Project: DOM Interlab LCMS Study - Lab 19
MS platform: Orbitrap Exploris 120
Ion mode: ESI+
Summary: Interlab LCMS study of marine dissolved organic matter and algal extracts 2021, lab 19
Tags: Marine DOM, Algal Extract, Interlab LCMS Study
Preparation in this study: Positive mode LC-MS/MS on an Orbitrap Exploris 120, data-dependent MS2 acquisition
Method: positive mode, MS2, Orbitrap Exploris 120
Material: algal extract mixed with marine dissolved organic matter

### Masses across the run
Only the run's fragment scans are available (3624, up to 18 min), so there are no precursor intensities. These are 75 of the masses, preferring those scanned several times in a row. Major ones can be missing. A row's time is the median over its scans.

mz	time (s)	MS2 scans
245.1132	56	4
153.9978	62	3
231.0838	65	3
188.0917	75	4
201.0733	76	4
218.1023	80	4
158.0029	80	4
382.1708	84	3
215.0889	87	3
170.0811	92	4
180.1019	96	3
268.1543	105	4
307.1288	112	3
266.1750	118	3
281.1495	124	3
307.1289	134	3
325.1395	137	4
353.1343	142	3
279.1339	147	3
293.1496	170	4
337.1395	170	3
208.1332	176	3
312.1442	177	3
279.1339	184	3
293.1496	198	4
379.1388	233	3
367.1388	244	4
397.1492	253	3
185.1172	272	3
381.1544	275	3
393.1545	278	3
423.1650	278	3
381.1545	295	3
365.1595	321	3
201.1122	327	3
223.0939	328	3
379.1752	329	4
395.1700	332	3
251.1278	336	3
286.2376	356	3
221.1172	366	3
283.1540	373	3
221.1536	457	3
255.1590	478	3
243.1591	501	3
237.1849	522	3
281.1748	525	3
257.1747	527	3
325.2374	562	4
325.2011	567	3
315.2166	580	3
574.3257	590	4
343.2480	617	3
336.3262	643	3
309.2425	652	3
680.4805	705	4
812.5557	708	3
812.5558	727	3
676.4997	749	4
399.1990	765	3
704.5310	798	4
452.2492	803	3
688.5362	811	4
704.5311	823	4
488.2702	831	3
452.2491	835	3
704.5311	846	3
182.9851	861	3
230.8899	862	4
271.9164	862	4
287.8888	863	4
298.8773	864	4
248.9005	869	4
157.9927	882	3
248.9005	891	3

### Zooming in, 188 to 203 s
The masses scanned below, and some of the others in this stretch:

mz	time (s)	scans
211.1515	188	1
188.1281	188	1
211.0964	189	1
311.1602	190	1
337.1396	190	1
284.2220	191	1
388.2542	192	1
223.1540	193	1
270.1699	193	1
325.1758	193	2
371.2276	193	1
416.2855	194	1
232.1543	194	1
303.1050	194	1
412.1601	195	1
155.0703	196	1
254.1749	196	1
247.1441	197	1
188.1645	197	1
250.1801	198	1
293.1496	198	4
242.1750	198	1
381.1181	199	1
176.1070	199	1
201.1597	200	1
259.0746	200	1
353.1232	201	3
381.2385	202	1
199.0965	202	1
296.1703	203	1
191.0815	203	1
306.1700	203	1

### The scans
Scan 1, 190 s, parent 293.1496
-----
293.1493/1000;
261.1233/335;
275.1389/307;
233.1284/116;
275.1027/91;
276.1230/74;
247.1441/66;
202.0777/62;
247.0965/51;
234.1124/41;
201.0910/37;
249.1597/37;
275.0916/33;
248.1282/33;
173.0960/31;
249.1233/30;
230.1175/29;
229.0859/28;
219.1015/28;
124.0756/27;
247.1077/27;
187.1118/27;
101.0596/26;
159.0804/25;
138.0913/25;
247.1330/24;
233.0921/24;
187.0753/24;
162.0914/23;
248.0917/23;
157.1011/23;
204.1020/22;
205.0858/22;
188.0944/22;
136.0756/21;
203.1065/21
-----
Ion formula C15H21N2O4+; adduct and structure open. (p = 0.97).
Peak formulas, by exact mass: 293.1493 = C15H21N2O4+ (precursor) | 276.1230 = C15H18NO4+ | 275.1389 = C15H19N2O3+ | 261.1233 = C14H17N2O3+ | 249.1597 = C14H21N2O2+ | 249.1233 = C13H17N2O3+ | 248.1282 = C14H18NO3+ | 248.0917 = C13H14NO4+ | 247.1441 = C14H19N2O2+ | 247.1077 = C13H15N2O3+ | 247.0965 = C14H15O4+ | 234.1124 = C13H16NO3+ | 233.1284 = C13H17N2O2+ | 233.0921 = C12H13N2O3+ | 230.1175 = C14H16NO2+ | 229.0859 = C14H13O3+ | 219.1015 = C13H15O3+ | 205.0858 = C12H13O3+ | 204.1020 = C12H14NO2+ | 203.1065 = C13H15O2+ | 201.0910 = C13H13O2+ | 187.1118 = C13H15O+ | 187.0753 = C12H11O2+ | 173.0960 = C12H13O+ | 162.0914 = C10H12NO+ | 159.0804 = C11H11O+ | 157.1011 = C12H13+ | 138.0913 = C8H12NO+ | 136.0756 = C8H10NO+ | 124.0756 = C7H10NO+ | 101.0596 = C5H9O2+

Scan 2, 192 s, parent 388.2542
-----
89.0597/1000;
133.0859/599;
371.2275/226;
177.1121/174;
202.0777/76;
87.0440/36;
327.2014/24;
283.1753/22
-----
[M+NH4]+ of C16H34O9: Octaethylene glycol, OCCOCCOCCOCCOCCOCCOCCOCCO. (p = 0.91). Class: Organooxygen compounds.
Ranked candidates for C16H34O9 [M+NH4]+: Octaethylene glycol, OCCOCCOCCOCCOCCOCCOCCOCCO: 0.91 | not listed: 0.09
Peak formulas, by exact mass: 371.2275 = C16H35O9+ | 177.1121 = C8H17O4+ (*CCOCCOCCOCCO) | 133.0859 = C6H13O3+ (*CCOCCOCCO) | 89.0597 = C4H9O2+ (*CCOCCO)

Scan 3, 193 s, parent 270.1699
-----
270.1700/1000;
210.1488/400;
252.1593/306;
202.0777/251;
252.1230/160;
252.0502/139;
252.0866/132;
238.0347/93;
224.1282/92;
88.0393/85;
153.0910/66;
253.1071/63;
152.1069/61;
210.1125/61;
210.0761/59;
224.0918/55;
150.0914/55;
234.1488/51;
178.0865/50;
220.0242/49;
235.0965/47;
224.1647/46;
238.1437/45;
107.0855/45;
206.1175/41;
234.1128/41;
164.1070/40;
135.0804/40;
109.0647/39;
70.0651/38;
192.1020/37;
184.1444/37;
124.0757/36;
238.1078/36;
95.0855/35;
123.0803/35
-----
C14H24NO4+; most likely C14H23NO4 as [M+H]+. No structure assigned. (p = 0.85).
Peak formulas, by exact mass: 270.1700 = C14H24NO4+ (precursor) | 252.1593 = C14H22NO3+ | 238.1437 = C13H20NO3+ | 234.1488 = C14H20NO2+ | 224.1647 = C13H22NO2+ | 224.1282 = C12H18NO3+ | 210.1488 = C12H20NO2+ | 210.1125 = C11H16NO3+ | 206.1175 = C12H16NO2+ | 192.1020 = C11H14NO2+ | 164.1070 = C10H14NO+ | 153.0910 = C9H13O2+ | 152.1069 = C9H14NO+ | 150.0914 = C9H12NO+ | 135.0804 = C9H11O+ | 124.0757 = C7H10NO+ | 109.0647 = C7H9O+ | 107.0855 = C8H11+ | 95.0855 = C7H11+ | 88.0393 = C3H6NO2+ | 70.0651 = C4H8N+

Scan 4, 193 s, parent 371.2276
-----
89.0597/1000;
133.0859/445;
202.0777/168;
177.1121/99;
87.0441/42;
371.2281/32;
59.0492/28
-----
Comes out with scan 2, and the two masses fit one molecule, C16H34O9, as [M+NH4]+ there and [M+H]+ here. [M+H]+ of C16H34O9: Octaethylene glycol, OCCOCCOCCOCCOCCOCCOCCOCCO. (p = 0.90). Class: Organooxygen compounds.
Ranked candidates for C16H34O9 [M+H]+: Octaethylene glycol, OCCOCCOCCOCCOCCOCCOCCOCCO: 0.90 | not listed: 0.10
Peak formulas, by exact mass: 371.2281 = C16H35O9+ (precursor) | 177.1121 = C8H17O4+ (*CCOCCOCCOCCO) | 133.0859 = C6H13O3+ (*CCOCCOCCO) | 89.0597 = C4H9O2+ (*CCOCCO) | 87.0441 = C4H7O2+

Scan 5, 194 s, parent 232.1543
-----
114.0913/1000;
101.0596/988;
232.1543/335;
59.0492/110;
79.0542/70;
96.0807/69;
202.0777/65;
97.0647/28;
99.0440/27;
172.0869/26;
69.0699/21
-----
Ion formula C11H22NO4+; adduct and structure open. (p = 1.00).
Peak formulas, by exact mass: 232.1543 = C11H22NO4+ (precursor) | 114.0913 = C6H12NO+ | 101.0596 = C5H9O2+ | 96.0807 = C6H10N+ | 79.0542 = C6H7+ | 59.0492 = C3H7O+

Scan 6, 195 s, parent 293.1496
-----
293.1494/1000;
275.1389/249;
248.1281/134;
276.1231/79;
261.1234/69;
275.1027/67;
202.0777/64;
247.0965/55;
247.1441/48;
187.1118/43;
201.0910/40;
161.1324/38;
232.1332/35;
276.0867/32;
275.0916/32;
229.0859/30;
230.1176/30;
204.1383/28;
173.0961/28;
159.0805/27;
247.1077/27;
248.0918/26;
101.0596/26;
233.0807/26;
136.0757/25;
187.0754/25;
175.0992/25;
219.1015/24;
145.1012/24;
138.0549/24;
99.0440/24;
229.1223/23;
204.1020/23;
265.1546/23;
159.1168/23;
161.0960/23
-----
C15H21N2O4+; most likely C15H20N2O4 as [M+H]+. No structure assigned. (p = 0.80).
Ranked candidates for C15H20N2O4 [M+H]+: Bripiodionen, CC(C)C1OC(=C2C(=O)C(CC(N)=O)N=C2O)C=CC1C: 0.14 | Epiderstatin, CC1CC(C)C(O)=NC1=CC(=O)CC1CC(=O)N=C(O)C1: 0.09 | not listed: 0.77
Peak formulas, by exact mass: 293.1494 = C15H21N2O4+ (precursor) | 276.1231 = C15H18NO4+ | 275.1389 = C15H19N2O3+ | 265.1546 = C14H21N2O3+ | 261.1234 = C14H17N2O3+ | 248.1281 = C14H18NO3+ | 248.0918 = C13H14NO4+ | 247.1441 = C14H19N2O2+ | 247.1077 = C13H15N2O3+ | 247.0965 = C14H15O4+ | 233.0807 = C13H13O4+ | 232.1332 = C14H18NO2+ | 230.1176 = C14H16NO2+ | 229.0859 = C14H13O3+ | 219.1015 = C13H15O3+ | 204.1383 = C13H18NO+ | 204.1020 = C12H14NO2+ | 201.0910 = C13H13O2+ | 187.1118 = C13H15O+ | 187.0754 = C12H11O2+ | 175.0992 = C11H13NO+• | 173.0961 = C12H13O+ | 161.1324 = C12H17+ | 161.0960 = C11H13O+ | 159.1168 = C12H15+ | 159.0805 = C11H11O+ | 145.1012 = C11H13+ | 138.0549 = C7H8NO2+ | 136.0757 = C8H10NO+ | 101.0596 = C5H9O2+ | 99.0440 = C5H7O2+

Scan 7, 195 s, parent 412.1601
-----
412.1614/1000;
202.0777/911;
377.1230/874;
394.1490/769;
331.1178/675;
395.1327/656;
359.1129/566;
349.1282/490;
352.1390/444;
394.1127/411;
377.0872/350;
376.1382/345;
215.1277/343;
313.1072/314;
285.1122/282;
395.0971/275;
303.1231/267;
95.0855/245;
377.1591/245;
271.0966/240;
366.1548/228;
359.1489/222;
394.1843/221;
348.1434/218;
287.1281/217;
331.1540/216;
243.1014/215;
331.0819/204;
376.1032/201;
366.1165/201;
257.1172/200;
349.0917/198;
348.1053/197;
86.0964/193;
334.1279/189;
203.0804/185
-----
Ion formula C19H26NO9+; adduct and structure open. (p = 0.98).
Peak formulas, by exact mass: 412.1614 = C19H26NO9+ (precursor) | 395.1327 = C19H23O9+ | 394.1490 = C19H24NO8+ | 377.1230 = C19H21O8+ | 376.1382 = C19H22NO7+ | 366.1548 = C18H24NO7+ | 359.1129 = C19H19O7+ | 352.1390 = C17H22NO7+ | 349.1282 = C18H21O7+ | 349.0917 = C17H17O8+ | 348.1434 = C18H22NO6+ | 334.1279 = C17H20NO6+ | 331.1178 = C18H19O6+ | 331.0819 = C17H15O7+ | 313.1072 = C18H17O5+ | 303.1231 = C17H19O5+ | 287.1281 = C17H19O4+ | 285.1122 = C17H17O4+ | 271.0966 = C16H15O4+ | 257.1172 = C16H17O3+ | 243.1014 = C15H15O3+ | 215.1277 = C11H19O4+ | 95.0855 = C7H11+

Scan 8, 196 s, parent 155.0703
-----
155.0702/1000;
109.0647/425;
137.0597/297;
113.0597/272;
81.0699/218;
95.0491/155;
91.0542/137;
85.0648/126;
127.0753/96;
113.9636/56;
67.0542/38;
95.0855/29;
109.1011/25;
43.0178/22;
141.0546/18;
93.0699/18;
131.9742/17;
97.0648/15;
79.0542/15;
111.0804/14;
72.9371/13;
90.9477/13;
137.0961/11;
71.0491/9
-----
Ion formula C8H11O3+; adduct and structure open. (p = 0.99).
Peak formulas, by exact mass: 155.0702 = C8H11O3+ (precursor) | 141.0546 = C7H9O3+ | 137.0597 = C8H9O2+ | 127.0753 = C7H11O2+ | 113.0597 = C6H9O2+ | 109.0647 = C7H9O+ | 95.0491 = C6H7O+ | 93.0699 = C7H9+ | 91.0542 = C7H7+ | 85.0648 = C5H9O+ | 81.0699 = C6H9+ | 67.0542 = C5H7+ | 43.0178 = C2H3O+

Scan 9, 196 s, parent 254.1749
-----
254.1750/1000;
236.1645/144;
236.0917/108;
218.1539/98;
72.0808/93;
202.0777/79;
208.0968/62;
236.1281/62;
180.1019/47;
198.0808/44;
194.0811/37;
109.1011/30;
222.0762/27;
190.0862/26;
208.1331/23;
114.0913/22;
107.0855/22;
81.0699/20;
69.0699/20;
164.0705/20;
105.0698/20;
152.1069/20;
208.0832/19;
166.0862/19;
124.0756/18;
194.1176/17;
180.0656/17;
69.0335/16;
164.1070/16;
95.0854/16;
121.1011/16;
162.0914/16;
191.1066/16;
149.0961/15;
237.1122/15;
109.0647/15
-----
Ion formula C14H24NO3+; adduct and structure open. (p = 0.99).
Peak formulas, by exact mass: 254.1750 = C14H24NO3+ (precursor) | 236.1645 = C14H22NO2+ | 218.1539 = C14H20NO+ | 208.1331 = C12H18NO2+ | 194.1176 = C11H16NO2+ | 191.1066 = C12H15O2+ | 180.1019 = C10H14NO2+ | 166.0862 = C9H12NO2+ | 164.1070 = C10H14NO+ | 152.1069 = C9H14NO+ | 149.0961 = C10H13O+ | 124.0756 = C7H10NO+ | 114.0913 = C6H12NO+ | 109.1011 = C8H13+ | 109.0647 = C7H9O+ | 107.0855 = C8H11+ | 105.0698 = C8H9+ | 95.0854 = C7H11+ | 81.0699 = C6H9+ | 72.0808 = C4H10N+ | 69.0699 = C5H9+ | 69.0335 = C4H5O+

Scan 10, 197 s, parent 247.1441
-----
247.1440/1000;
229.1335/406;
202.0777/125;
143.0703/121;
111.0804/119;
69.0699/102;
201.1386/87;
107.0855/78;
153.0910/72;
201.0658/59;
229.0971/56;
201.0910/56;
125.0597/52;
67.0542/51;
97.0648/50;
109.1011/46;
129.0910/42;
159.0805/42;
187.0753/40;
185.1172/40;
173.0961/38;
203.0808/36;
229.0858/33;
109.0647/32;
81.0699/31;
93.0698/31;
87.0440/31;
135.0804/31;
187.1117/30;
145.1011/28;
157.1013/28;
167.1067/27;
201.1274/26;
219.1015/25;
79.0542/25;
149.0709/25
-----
Ion formula C14H19N2O2+; adduct and structure open. (p = 0.98).
Peak formulas, by exact mass: 247.1440 = C14H19N2O2+ (precursor) | 229.1335 = C14H17N2O+ | 201.1386 = C13H17N2+ | 201.0910 = C13H13O2+ | 187.1117 = C13H15O+ | 187.0753 = C12H11O2+ | 173.0961 = C12H13O+ | 167.1067 = C10H15O2+ | 159.0805 = C11H11O+ | 157.1013 = C12H13+ | 153.0910 = C9H13O2+ | 149.0709 = C8H9N2O+ | 145.1011 = C11H13+ | 135.0804 = C9H11O+ | 129.0910 = C7H13O2+ | 125.0597 = C7H9O2+ | 111.0804 = C7H11O+ | 109.1011 = C8H13+ | 109.0647 = C7H9O+ | 107.0855 = C8H11+ | 97.0648 = C6H9O+ | 93.0698 = C7H9+ | 87.0440 = C4H7O2+ | 81.0699 = C6H9+ | 79.0542 = C6H7+ | 69.0699 = C5H9+ | 67.0542 = C5H7+

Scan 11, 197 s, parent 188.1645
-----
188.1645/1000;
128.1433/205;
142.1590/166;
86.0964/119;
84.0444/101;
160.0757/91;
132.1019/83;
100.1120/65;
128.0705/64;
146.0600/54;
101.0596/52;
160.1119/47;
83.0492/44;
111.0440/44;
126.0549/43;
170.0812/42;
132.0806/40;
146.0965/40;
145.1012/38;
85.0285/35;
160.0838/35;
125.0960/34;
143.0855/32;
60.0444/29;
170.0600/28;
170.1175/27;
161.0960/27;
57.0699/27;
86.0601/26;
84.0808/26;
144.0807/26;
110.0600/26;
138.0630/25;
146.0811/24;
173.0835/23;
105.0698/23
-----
C10H22NO2+; most likely C10H21NO2 as [M+H]+. No structure assigned. (p = 0.97). Class: Carboxylic acids and derivatives.
Peak formulas, by exact mass: 188.1645 = C10H22NO2+ (precursor) | 142.1590 = C9H20N+ | 132.1019 = C6H14NO2+ | 128.1433 = C8H18N+ | 125.0960 = C8H13O+ | 101.0596 = C5H9O2+ | 100.1120 = C6H14N+ | 86.0964 = C5H12N+ | 86.0601 = C4H8NO+ | 85.0285 = C4H5O2+ | 84.0808 = C5H10N+ | 84.0444 = C4H6NO+ | 83.0492 = C5H7O+ | 60.0444 = C2H6NO+ | 57.0699 = C4H9+

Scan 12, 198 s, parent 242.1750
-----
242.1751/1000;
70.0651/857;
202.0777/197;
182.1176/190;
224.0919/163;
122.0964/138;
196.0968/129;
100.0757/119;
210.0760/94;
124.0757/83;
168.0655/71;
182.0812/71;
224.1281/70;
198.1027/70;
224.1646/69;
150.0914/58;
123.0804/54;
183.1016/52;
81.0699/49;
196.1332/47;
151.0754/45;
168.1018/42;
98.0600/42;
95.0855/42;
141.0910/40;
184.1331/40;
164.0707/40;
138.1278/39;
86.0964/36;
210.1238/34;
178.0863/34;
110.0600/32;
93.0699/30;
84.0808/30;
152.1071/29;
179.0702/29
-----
Ion formula probably C13H24NO3+. (p = 0.65).
Peak formulas, by exact mass: 242.1751 = C13H24NO3+ (precursor) | 224.1646 = C13H22NO2+ | 196.1332 = C11H18NO2+ | 184.1331 = C10H18NO2+ | 183.1016 = C10H15O3+ | 182.1176 = C10H16NO2+ | 168.1018 = C9H14NO2+ | 141.0910 = C8H13O2+ | 138.1278 = C9H16N+ | 124.0757 = C7H10NO+ | 122.0964 = C8H12N+ | 100.0757 = C5H10NO+ | 98.0600 = C5H8NO+ | 95.0855 = C7H11+ | 86.0964 = C5H12N+ | 81.0699 = C6H9+ | 70.0651 = C4H8N+

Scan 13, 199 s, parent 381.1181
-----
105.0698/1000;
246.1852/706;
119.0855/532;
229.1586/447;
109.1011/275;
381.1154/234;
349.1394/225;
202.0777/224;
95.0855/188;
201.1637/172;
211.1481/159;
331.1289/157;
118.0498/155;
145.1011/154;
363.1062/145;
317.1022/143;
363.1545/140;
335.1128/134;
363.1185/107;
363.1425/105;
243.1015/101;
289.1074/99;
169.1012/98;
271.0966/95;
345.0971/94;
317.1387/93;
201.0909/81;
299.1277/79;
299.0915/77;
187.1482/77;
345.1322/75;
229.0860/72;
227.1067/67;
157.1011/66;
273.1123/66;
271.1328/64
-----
Losses from the precursor: CH2O2 to 335.1128, CH2O2 + H2O to 317.1022. Low-mass fragments fit 169.1012 C13H13+, 157.1011 C12H13+, 145.1011 C11H13+, 119.0855 C9H11+, 118.0498 C4H8NO3+, 109.1011 C8H13+, 105.0698 C8H9+, 95.0855 C7H11+. Formula: undetermined. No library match.

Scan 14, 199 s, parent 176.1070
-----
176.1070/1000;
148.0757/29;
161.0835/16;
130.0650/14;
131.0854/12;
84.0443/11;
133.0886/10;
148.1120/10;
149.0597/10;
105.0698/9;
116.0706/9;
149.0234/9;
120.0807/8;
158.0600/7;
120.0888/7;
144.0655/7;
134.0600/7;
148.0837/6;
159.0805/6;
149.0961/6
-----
Ion formula C11H14NO+; adduct and structure open. May be an in-source fragment. (p = 0.99).
Peak formulas, by exact mass: 176.1070 = C11H14NO+ (precursor) | 161.0835 = C10H11NO+• | 159.0805 = C11H11O+ | 149.0961 = C10H13O+ | 148.1120 = C10H14N+ | 148.0757 = C9H10NO+ | 134.0600 = C8H8NO+ | 131.0854 = C10H11+ | 130.0650 = C9H8N+ | 120.0807 = C8H10N+ | 105.0698 = C8H9+ | 84.0443 = C4H6NO+

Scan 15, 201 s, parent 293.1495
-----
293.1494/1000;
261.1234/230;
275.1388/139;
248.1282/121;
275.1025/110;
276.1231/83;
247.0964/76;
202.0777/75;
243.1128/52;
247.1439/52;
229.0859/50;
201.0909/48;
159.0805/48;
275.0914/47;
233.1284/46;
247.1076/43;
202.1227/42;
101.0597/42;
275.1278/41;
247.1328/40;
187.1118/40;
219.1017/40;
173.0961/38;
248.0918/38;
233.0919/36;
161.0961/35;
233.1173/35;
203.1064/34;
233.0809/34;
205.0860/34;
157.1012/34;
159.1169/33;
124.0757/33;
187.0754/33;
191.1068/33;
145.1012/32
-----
C15H21N2O4+; most likely C15H20N2O4 as [M+H]+. No structure assigned. (p = 0.80).
Ranked candidates for C15H20N2O4 [M+H]+: Bripiodionen, CC(C)C1OC(=C2C(=O)C(CC(N)=O)N=C2O)C=CC1C: 0.18 | Epiderstatin, CC1CC(C)C(O)=NC1=CC(=O)CC1CC(=O)N=C(O)C1: 0.12 | not listed: 0.70
Peak formulas, by exact mass: 293.1494 = C15H21N2O4+ (precursor) | 276.1231 = C15H18NO4+ | 275.1388 = C15H19N2O3+ | 261.1234 = C14H17N2O3+ | 248.1282 = C14H18NO3+ | 248.0918 = C13H14NO4+ | 247.1439 = C14H19N2O2+ | 247.1076 = C13H15N2O3+ | 247.0964 = C14H15O4+ | 243.1128 = C14H15N2O2+ | 233.1284 = C13H17N2O2+ | 233.1173 = C14H17O3+ | 233.0919 = C12H13N2O3+ | 233.0809 = C13H13O4+ | 229.0859 = C14H13O3+ | 219.1017 = C13H15O3+ | 205.0860 = C12H13O3+ | 203.1064 = C13H15O2+ | 202.1227 = C13H16NO+ | 201.0909 = C13H13O2+ | 191.1068 = C12H15O2+ | 187.1118 = C13H15O+ | 187.0754 = C12H11O2+ | 173.0961 = C12H13O+ | 161.0961 = C11H13O+ | 159.1169 = C12H15+ | 159.0805 = C11H11O+ | 157.1012 = C12H13+ | 145.1012 = C11H13+ | 124.0757 = C7H10NO+ | 101.0597 = C5H9O2+

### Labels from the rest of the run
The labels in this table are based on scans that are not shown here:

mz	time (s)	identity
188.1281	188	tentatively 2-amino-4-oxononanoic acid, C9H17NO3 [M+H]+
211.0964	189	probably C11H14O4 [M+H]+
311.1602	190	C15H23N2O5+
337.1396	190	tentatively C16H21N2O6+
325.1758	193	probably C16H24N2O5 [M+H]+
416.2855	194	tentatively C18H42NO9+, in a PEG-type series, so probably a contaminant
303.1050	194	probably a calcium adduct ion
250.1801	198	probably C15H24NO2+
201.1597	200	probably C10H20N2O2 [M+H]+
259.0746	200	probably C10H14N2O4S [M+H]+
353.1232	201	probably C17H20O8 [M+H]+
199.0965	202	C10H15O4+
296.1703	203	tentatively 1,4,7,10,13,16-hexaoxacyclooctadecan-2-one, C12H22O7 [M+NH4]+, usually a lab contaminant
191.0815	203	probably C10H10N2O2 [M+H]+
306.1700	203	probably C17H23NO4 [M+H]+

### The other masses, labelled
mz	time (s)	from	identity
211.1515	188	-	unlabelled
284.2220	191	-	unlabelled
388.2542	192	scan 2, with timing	probably [M+NH4]+ of the molecule that gives 371.2276 (Octaethylene glycol), usually a lab contaminant
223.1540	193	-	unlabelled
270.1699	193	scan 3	probably C14H23NO4 [M+H]+
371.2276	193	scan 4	Octaethylene glycol, C16H34O9 [M+H]+, usually a lab contaminant
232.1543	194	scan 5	C11H22NO4+
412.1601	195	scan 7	C19H26NO9+
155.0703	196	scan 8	C8H11O3+
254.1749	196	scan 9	C14H24NO3+
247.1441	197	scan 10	C14H19N2O2+
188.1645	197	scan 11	probably C10H21NO2 [M+H]+
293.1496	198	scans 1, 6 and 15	probably C15H20N2O4 [M+H]+
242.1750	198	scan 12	tentatively C13H24NO3+
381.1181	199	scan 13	unlabelled
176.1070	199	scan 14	C11H14NO+
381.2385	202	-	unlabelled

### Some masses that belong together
- At 193 s, 2 masses probably come from one molecule, Octaethylene glycol (C16H34O9), usually a lab contaminant: 371.2276 [M+H]+ and 388.2542 [M+NH4]+.